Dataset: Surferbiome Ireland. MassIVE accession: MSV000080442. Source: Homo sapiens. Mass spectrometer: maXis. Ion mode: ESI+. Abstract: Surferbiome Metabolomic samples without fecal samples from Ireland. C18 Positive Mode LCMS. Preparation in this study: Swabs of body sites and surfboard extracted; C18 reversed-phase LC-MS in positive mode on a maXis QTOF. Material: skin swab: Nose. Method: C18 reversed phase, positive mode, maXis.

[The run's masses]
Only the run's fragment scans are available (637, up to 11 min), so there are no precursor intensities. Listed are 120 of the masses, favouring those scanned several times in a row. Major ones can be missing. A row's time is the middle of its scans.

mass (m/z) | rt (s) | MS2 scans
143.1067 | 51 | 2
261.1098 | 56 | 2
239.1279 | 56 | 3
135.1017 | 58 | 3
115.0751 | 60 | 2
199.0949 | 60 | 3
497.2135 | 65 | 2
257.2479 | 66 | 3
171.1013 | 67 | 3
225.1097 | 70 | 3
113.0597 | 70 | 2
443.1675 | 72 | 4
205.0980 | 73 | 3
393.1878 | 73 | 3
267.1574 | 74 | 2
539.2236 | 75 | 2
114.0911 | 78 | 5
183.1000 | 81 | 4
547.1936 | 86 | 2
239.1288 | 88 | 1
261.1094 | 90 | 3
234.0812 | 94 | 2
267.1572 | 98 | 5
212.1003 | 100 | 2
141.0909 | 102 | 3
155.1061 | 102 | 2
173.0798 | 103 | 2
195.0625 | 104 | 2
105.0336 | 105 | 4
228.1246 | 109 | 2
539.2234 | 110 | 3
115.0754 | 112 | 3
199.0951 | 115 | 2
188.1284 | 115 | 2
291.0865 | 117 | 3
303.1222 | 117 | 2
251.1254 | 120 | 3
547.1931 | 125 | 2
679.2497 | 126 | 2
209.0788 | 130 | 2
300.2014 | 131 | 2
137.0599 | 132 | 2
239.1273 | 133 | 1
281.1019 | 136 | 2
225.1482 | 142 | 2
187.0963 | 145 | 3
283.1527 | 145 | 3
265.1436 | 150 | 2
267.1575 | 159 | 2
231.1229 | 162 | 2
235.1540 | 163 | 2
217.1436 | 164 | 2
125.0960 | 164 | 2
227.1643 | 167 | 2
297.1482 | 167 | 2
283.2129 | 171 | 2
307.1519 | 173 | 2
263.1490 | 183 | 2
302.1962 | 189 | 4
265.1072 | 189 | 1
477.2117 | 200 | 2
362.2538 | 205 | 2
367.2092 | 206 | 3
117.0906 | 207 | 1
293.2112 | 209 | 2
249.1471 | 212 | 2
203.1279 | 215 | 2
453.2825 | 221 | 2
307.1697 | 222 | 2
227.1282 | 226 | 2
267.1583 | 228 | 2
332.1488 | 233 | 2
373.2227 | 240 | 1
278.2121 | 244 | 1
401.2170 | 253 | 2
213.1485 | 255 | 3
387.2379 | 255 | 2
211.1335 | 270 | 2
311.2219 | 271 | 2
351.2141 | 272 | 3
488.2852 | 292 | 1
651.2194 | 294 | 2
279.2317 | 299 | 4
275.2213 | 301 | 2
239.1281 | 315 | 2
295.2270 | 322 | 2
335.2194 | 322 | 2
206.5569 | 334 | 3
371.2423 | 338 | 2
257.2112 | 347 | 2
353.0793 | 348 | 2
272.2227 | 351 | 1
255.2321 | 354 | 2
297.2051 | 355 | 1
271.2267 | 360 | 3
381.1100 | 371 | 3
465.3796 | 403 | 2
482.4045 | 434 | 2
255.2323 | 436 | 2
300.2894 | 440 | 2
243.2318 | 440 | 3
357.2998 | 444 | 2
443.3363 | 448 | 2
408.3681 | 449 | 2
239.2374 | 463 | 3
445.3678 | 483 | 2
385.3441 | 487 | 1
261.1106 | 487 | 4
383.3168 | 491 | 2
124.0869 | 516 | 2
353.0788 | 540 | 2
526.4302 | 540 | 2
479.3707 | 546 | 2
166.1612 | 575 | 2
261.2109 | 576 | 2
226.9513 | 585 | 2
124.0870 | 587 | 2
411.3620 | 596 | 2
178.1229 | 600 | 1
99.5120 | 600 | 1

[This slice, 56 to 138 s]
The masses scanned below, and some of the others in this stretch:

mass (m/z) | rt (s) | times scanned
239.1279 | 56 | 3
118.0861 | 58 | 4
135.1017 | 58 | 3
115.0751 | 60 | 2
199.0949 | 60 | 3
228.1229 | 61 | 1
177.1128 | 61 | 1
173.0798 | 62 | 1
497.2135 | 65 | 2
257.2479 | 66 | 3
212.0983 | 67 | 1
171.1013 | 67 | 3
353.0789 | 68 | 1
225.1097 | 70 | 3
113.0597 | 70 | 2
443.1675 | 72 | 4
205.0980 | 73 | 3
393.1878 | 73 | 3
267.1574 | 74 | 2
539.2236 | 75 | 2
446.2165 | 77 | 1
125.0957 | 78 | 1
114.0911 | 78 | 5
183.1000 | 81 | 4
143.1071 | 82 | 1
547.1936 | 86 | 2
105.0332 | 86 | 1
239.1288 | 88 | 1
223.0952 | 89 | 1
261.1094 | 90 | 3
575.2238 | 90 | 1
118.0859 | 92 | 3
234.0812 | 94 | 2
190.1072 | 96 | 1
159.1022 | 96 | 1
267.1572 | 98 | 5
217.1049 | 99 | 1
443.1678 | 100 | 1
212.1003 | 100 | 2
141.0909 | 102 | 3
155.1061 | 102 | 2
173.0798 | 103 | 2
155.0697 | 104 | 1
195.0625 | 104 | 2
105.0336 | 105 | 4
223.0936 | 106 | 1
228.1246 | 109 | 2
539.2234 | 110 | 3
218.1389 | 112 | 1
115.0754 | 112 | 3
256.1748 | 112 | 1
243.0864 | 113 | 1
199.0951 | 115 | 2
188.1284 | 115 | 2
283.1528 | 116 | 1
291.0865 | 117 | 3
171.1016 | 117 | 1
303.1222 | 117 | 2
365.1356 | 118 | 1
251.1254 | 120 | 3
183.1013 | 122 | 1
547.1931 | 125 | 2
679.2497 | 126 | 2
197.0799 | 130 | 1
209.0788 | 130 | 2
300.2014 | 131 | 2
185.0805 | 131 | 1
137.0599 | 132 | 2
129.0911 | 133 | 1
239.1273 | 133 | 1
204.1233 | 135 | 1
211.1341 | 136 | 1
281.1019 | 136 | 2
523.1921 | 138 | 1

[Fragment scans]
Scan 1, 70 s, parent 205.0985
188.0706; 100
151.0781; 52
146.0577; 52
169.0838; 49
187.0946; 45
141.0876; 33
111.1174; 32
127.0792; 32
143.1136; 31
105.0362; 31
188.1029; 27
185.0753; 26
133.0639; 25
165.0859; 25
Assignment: Ion formula probably C11H13N2O2+. This scan alone may not settle the call. Much of the strong signal is not assigned to this ion.

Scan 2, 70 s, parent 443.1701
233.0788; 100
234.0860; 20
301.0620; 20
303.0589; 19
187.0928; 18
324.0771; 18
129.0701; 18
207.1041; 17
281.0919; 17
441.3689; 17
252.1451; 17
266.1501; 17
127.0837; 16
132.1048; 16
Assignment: Ion formula probably C22H28NaO8+. This scan alone may not settle the call.

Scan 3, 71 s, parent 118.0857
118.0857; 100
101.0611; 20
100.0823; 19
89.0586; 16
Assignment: Ion formula probably C5H12NO2+. This scan alone may not settle the call.

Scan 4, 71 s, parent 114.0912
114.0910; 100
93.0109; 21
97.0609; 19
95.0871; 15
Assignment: Ion formula probably C6H12NO+.

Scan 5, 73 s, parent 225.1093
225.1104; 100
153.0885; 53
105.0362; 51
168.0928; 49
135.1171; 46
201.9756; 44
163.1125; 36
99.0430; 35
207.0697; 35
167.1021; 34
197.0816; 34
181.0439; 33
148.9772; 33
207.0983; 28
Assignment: Ion formula probably C10H18NaO4+. This scan alone may not settle the call. Much of the strong signal is not assigned to this ion.

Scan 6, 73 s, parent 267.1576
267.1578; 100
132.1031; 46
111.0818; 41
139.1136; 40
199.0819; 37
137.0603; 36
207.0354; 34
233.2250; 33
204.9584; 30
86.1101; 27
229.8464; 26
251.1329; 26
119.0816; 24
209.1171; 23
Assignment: Ion formula probably C13H24NaO4+. This spectrum alone may not be enough to confirm it. Much of the strong signal is not assigned to this ion.

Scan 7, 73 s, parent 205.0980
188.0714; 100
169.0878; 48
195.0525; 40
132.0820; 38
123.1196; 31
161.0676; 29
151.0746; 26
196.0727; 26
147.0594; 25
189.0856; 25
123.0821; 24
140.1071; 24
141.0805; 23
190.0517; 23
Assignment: C11H13N2O2+; most likely C11H12N2O2 as [M+H]+. No structure assigned. Much of the strong signal is not assigned to this ion.

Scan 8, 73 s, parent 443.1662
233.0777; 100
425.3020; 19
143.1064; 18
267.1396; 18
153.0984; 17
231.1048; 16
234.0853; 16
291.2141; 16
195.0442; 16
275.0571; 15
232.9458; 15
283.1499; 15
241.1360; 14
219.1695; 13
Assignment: Ion formula probably C22H28NaO8+. This scan alone may not settle the call.

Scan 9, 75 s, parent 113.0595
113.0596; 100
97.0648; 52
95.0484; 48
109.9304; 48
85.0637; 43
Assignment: C6H9O2+; most likely C6H8O2 as [M+H]+. No structure assigned.

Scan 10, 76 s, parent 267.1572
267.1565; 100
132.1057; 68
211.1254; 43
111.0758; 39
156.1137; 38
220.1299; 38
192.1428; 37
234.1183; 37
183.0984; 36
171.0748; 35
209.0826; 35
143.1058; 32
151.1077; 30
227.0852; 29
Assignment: Ion formula probably C13H24NaO4+. This scan alone may not settle the call. Much of the strong signal is not assigned to this ion.

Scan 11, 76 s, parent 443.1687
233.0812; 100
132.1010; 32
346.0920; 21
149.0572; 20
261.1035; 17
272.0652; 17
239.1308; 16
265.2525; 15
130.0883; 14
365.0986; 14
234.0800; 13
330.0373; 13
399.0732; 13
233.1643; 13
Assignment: Ion formula probably C22H28NaO8+. This scan alone may not settle the call. Much of the strong signal is not assigned to this ion.

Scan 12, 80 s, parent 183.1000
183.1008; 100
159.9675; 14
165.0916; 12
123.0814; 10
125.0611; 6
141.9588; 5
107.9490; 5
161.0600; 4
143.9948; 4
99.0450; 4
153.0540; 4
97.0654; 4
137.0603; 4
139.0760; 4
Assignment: Formula: undetermined. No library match.

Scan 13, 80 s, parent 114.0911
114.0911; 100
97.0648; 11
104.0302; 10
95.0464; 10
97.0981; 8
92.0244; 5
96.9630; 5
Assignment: Ion formula probably C6H12NO+.

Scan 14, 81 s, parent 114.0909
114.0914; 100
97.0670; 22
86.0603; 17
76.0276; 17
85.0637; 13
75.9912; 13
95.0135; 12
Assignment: The ion is C6H12NO+. This scan alone may not settle the call.

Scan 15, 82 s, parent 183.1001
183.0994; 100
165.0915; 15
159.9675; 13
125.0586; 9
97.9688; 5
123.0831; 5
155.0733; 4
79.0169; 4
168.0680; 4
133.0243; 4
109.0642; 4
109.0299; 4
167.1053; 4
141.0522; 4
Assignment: Ion formula probably C6H11N6O+. This scan alone may not settle the call.

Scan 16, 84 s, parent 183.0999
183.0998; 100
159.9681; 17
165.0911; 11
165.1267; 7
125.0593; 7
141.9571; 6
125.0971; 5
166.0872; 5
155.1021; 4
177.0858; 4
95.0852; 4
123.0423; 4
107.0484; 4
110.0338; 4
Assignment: Ion formula probably C6H11N6O+. This scan alone may not settle the call.

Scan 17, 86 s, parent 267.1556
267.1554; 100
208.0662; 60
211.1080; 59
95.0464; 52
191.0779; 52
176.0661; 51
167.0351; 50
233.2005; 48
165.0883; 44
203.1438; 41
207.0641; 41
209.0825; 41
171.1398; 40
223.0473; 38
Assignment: Ion formula probably C13H24NaO4+. This scan alone may not settle the call. Much of the strong signal is not assigned to this ion.

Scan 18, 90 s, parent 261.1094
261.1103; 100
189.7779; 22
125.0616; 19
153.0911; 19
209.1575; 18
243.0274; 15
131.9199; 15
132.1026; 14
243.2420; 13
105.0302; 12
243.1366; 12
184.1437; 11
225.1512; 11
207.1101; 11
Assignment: Ion formula probably C13H18NaO4+. This scan alone may not settle the call. Much of the strong signal is not assigned to this ion.

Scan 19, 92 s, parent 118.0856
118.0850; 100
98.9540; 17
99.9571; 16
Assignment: Ion formula probably C5H12NO2+.

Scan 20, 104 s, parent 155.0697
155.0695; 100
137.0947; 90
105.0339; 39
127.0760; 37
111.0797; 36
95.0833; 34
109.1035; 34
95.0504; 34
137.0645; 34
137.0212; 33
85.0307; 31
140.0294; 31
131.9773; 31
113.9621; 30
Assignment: Ion formula probably C8H11O3+. This scan alone may not settle the call. Much of the strong signal is not assigned to this ion.

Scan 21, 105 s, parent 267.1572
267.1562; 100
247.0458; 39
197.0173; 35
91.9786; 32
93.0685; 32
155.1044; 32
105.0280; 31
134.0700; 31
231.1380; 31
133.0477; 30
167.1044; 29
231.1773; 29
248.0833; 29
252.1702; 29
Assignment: Ion formula probably C13H24NaO4+. This scan alone may not settle the call.

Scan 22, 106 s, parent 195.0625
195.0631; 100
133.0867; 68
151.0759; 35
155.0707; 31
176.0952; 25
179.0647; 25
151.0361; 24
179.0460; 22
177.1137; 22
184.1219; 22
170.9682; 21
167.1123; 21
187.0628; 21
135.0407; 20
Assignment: Ion formula probably C8H12NaO4+. Another ion of the same compound would help confirm this. Much of the strong signal is not assigned to this ion.

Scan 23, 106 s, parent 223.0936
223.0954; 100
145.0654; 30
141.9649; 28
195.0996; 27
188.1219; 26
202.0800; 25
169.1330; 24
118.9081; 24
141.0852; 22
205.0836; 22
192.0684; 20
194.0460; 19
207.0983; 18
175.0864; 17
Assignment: Ion formula probably C10H16NaO4+. This scan alone may not settle the call.

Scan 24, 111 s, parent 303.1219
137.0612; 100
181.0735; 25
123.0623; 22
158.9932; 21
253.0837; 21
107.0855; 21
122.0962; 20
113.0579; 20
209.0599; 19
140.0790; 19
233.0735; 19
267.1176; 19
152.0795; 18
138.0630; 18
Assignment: Ion formula probably C17H19O5+. This scan alone may not settle the call. Much of the strong signal is not assigned to this ion.

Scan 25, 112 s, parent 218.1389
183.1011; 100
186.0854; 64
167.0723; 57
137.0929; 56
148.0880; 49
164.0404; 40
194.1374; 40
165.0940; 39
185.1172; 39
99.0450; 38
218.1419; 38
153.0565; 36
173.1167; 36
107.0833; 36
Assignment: The ion is C10H20NO4+. Much of the strong signal is not assigned to this ion.

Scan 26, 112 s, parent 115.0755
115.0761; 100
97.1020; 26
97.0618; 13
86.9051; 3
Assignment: C6H11O2+; most likely C6H10O2 as [M+H]+. No structure assigned.

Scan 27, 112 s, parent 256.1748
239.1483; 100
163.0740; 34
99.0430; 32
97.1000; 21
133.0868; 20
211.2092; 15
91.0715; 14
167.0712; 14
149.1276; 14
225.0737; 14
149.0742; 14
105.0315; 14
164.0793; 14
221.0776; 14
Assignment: Mass differences fit NH3 to 239.1483. Fragments with one fitting formula: 149.1276 C6H17N2O2+. Formula: undetermined. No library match.

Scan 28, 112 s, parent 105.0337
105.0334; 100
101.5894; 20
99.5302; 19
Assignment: The ion is C7H5O+. This scan alone may not settle the call.

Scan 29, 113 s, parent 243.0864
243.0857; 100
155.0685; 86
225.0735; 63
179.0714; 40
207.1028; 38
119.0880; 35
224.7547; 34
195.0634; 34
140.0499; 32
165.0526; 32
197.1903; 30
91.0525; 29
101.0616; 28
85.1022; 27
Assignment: Ion formula probably C11H15O6+. Much of the strong signal is not assigned to this ion.

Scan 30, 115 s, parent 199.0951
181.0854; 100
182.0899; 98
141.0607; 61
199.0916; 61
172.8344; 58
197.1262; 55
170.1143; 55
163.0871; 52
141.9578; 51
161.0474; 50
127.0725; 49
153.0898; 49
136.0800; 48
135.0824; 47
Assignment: Mass differences fit CH2O2 to 153.0898. Formula: undetermined. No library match.

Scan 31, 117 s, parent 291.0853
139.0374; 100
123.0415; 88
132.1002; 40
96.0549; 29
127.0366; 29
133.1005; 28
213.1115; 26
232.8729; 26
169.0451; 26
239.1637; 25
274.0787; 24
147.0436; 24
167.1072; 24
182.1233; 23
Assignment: Ion formula probably C15H15O6+. This scan alone may not settle the call. Much of the strong signal is not assigned to this ion.

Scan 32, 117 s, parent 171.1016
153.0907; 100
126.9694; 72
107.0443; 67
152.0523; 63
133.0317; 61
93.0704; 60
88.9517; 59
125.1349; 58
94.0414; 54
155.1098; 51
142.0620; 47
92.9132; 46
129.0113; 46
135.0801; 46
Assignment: Mass differences fit H2O to 153.0907, 2 H2O to 135.0801. Fragments with one fitting formula: 93.0704 C7H9+. Formula: undetermined. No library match.

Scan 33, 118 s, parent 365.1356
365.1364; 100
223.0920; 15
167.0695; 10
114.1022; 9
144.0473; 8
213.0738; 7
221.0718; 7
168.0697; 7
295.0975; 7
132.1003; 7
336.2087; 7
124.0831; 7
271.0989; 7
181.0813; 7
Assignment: Ion formula probably C20H22NaO5+. Another ion of the same compound would help confirm this.

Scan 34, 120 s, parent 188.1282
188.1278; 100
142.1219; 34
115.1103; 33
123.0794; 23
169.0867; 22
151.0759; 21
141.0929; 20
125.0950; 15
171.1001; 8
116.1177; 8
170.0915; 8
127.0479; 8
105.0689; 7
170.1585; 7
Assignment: The ion is C9H18NO3+. This scan alone may not settle the call.

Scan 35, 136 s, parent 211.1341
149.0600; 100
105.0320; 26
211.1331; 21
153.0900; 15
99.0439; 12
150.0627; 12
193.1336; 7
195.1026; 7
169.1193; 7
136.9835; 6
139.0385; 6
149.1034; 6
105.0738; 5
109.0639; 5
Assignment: Ion formula probably C12H19O3+. (p = 0.81).
Assigned peaks:
- 211.1331 = C12H19O3+ precursor
- 195.1026 = C11H15O3+ loss of CH4
- 153.0900 = C9H13O2+ loss of C3H6O
- 149.0600 = C9H9O2+
- 139.0385 = C7H7O3+ loss of C5H12
- 109.0639 = C7H9O+
- 99.0439 = C5H7O2+

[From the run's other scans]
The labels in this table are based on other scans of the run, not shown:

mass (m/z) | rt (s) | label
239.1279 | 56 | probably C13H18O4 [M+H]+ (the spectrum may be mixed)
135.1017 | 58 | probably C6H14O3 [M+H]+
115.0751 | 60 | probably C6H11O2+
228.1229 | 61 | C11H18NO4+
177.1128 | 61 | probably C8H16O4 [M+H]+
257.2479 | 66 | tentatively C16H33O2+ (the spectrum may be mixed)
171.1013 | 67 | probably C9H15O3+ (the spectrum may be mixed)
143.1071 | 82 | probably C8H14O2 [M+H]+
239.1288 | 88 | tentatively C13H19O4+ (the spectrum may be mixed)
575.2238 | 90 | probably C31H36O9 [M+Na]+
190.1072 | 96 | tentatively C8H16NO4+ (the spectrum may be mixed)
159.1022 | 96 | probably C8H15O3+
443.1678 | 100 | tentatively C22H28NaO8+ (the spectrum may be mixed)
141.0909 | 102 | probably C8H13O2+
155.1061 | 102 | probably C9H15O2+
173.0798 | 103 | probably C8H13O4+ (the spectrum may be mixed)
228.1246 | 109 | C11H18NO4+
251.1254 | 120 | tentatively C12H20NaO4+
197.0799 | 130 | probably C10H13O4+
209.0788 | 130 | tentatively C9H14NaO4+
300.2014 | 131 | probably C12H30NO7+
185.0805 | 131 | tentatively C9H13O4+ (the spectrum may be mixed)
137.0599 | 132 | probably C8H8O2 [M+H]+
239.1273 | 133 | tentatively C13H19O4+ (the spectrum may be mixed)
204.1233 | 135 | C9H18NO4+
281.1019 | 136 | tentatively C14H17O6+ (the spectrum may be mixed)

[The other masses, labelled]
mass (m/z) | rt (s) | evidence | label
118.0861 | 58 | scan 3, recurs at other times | tentatively C5H12NO2+ (perhaps background, or a peak's tail)
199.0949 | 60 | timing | probably [M+Na]+ of the molecule that gives 177.1128 (C8H16O4)
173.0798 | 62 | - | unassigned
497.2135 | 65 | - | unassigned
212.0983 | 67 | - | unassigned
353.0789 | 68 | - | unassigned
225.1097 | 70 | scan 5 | tentatively C10H18NaO4+ (the spectrum may be mixed)
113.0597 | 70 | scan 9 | probably C6H8O2 [M+H]+
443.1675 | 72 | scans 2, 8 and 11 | tentatively C22H28NaO8+
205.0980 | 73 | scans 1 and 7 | probably C11H12N2O2 [M+H]+ (the spectrum may be mixed)
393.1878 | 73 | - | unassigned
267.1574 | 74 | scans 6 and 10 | tentatively C13H24NaO4+ (the spectrum may be mixed)
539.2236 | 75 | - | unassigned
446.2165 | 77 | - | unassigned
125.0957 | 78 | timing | probably [M+H-H2O]+ of the molecule that gives 143.1071 (C8H14O2)
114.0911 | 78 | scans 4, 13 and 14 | tentatively C6H12NO+
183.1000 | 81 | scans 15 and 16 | tentatively C6H11N6O+
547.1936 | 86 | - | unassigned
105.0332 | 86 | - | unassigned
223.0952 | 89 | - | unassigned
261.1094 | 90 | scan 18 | tentatively C13H18NaO4+ (the spectrum may be mixed)
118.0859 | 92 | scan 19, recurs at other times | tentatively C5H12NO2+ (perhaps background, or a peak's tail)
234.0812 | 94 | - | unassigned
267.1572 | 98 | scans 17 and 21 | tentatively C13H24NaO4+ (the spectrum may be mixed)
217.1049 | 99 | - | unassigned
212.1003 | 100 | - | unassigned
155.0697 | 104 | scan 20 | tentatively C8H11O3+ (the spectrum may be mixed)
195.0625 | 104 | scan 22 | tentatively C8H12NaO4+ (the spectrum may be mixed)
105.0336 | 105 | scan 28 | probably C7H5O+
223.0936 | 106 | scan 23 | tentatively C10H16NaO4+
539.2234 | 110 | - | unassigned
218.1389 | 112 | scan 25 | probably C10H20NO4+ (the spectrum may be mixed)
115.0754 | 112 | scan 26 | probably C6H10O2 [M+H]+
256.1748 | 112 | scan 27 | unassigned
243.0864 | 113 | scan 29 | tentatively C11H15O6+ (the spectrum may be mixed)
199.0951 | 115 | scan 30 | unassigned
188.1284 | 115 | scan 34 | probably C9H18NO3+
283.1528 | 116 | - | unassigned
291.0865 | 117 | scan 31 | tentatively C15H15O6+ (the spectrum may be mixed)
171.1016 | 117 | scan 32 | unassigned
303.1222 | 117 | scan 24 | tentatively C17H19O5+ (the spectrum may be mixed)
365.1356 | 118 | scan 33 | tentatively C20H22NaO5+
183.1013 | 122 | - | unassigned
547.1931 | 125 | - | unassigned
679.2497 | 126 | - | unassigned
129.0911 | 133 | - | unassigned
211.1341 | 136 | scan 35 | tentatively C12H19O3+
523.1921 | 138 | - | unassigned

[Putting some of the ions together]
- At 61 s, 2 masses probably come from one molecule, C8H16O4: 177.1128 [M+H]+ and 199.0949 [M+Na]+.
- At 82 s, 2 masses probably come from one molecule, C8H14O2: 143.1071 [M+H]+ and 125.0957 [M+H-H2O]+.